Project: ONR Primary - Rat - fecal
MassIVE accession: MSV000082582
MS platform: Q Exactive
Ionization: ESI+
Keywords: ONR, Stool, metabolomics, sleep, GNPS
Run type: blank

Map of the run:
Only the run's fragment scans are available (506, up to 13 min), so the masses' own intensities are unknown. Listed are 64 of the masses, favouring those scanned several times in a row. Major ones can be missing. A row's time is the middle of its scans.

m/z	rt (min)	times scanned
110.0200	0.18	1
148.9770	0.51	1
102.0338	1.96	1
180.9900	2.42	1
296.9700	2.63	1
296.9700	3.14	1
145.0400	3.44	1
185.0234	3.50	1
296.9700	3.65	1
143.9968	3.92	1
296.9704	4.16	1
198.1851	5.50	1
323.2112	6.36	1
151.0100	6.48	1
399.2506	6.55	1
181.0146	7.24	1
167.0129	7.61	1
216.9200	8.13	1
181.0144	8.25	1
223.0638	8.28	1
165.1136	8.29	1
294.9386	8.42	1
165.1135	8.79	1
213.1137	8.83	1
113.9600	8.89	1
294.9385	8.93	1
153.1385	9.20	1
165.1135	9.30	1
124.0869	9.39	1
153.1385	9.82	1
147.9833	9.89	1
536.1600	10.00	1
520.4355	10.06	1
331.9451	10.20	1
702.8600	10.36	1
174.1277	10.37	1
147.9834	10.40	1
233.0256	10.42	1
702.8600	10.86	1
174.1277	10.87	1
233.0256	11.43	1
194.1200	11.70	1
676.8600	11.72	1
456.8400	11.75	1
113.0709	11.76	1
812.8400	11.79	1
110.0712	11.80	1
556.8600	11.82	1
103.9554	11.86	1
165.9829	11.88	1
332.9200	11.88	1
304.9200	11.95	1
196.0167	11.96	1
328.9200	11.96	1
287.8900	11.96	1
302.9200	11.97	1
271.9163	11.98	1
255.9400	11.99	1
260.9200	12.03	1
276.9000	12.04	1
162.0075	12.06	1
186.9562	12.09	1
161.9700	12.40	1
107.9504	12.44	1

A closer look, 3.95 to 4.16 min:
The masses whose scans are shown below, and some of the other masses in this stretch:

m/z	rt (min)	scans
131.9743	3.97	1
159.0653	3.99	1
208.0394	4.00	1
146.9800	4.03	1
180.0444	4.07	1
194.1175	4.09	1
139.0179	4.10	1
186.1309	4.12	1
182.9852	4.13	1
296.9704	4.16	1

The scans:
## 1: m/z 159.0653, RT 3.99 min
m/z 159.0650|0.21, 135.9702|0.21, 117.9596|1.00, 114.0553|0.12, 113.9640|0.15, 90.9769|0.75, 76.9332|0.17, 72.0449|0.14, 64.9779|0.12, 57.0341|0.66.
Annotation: Ion formula probably C7H11O4+.

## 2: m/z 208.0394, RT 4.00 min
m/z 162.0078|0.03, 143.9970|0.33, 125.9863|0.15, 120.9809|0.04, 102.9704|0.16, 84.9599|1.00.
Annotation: Likely calcium adduct ion: CaC7H10N3O2+. Confidence 0.80.

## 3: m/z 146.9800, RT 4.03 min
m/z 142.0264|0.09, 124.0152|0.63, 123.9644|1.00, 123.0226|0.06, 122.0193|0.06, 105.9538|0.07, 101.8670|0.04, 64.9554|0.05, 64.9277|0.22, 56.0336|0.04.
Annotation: Likely inorganic or metal-containing ion. A better scan would help confirm this. Confidence 0.76.

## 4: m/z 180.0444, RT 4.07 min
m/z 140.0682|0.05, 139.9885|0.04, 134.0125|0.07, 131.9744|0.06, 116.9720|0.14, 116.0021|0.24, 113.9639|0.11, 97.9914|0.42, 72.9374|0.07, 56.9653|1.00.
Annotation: Likely calcium adduct ion: CaC6H10N3O+. Confidence 0.94.

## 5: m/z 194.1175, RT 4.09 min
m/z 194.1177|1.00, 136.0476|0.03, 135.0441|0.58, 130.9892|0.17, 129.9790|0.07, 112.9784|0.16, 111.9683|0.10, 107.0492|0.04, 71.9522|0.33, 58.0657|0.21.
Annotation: Precursor loses C3H9N to 135.0441. Ion C11H16NO2+, likely [M]+ of C11H16NO2; structure open.

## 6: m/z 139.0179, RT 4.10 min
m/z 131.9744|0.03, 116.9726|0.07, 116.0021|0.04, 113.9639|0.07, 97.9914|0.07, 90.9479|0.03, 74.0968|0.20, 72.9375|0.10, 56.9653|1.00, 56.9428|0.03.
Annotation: Likely inorganic or metal-containing ion. Confidence 0.80.

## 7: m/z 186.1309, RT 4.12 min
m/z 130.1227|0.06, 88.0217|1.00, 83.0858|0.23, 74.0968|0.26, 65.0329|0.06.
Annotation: Ion C10H20NS+, likely [M+H]+ of C10H19NS; structure open. Confidence 0.89.

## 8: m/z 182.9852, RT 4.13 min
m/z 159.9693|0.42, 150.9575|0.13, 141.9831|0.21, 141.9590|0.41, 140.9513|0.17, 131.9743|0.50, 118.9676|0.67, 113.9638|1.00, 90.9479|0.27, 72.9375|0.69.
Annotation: Likely inorganic or metal-containing ion. Confidence 0.80.

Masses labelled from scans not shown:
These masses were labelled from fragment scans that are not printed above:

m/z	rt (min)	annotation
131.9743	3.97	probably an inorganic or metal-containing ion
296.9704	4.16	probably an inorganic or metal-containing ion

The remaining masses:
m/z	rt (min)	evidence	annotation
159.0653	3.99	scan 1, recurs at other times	tentatively C7H11O4+ (perhaps background, or a peak's tail)
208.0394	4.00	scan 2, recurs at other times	probably a calcium adduct ion (perhaps background, or a peak's tail)
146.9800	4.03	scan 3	probably an inorganic or metal-containing ion
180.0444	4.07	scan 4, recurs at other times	probably a calcium adduct ion (perhaps background, or a peak's tail)
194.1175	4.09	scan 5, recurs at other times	probably C11H16NO2 [M]+ (perhaps background, or a peak's tail)
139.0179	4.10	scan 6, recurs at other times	probably an inorganic or metal-containing ion (perhaps background, or a peak's tail)
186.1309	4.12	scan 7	probably C10H19NS [M+H]+
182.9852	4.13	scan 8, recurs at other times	probably an inorganic or metal-containing ion (perhaps background, or a peak's tail)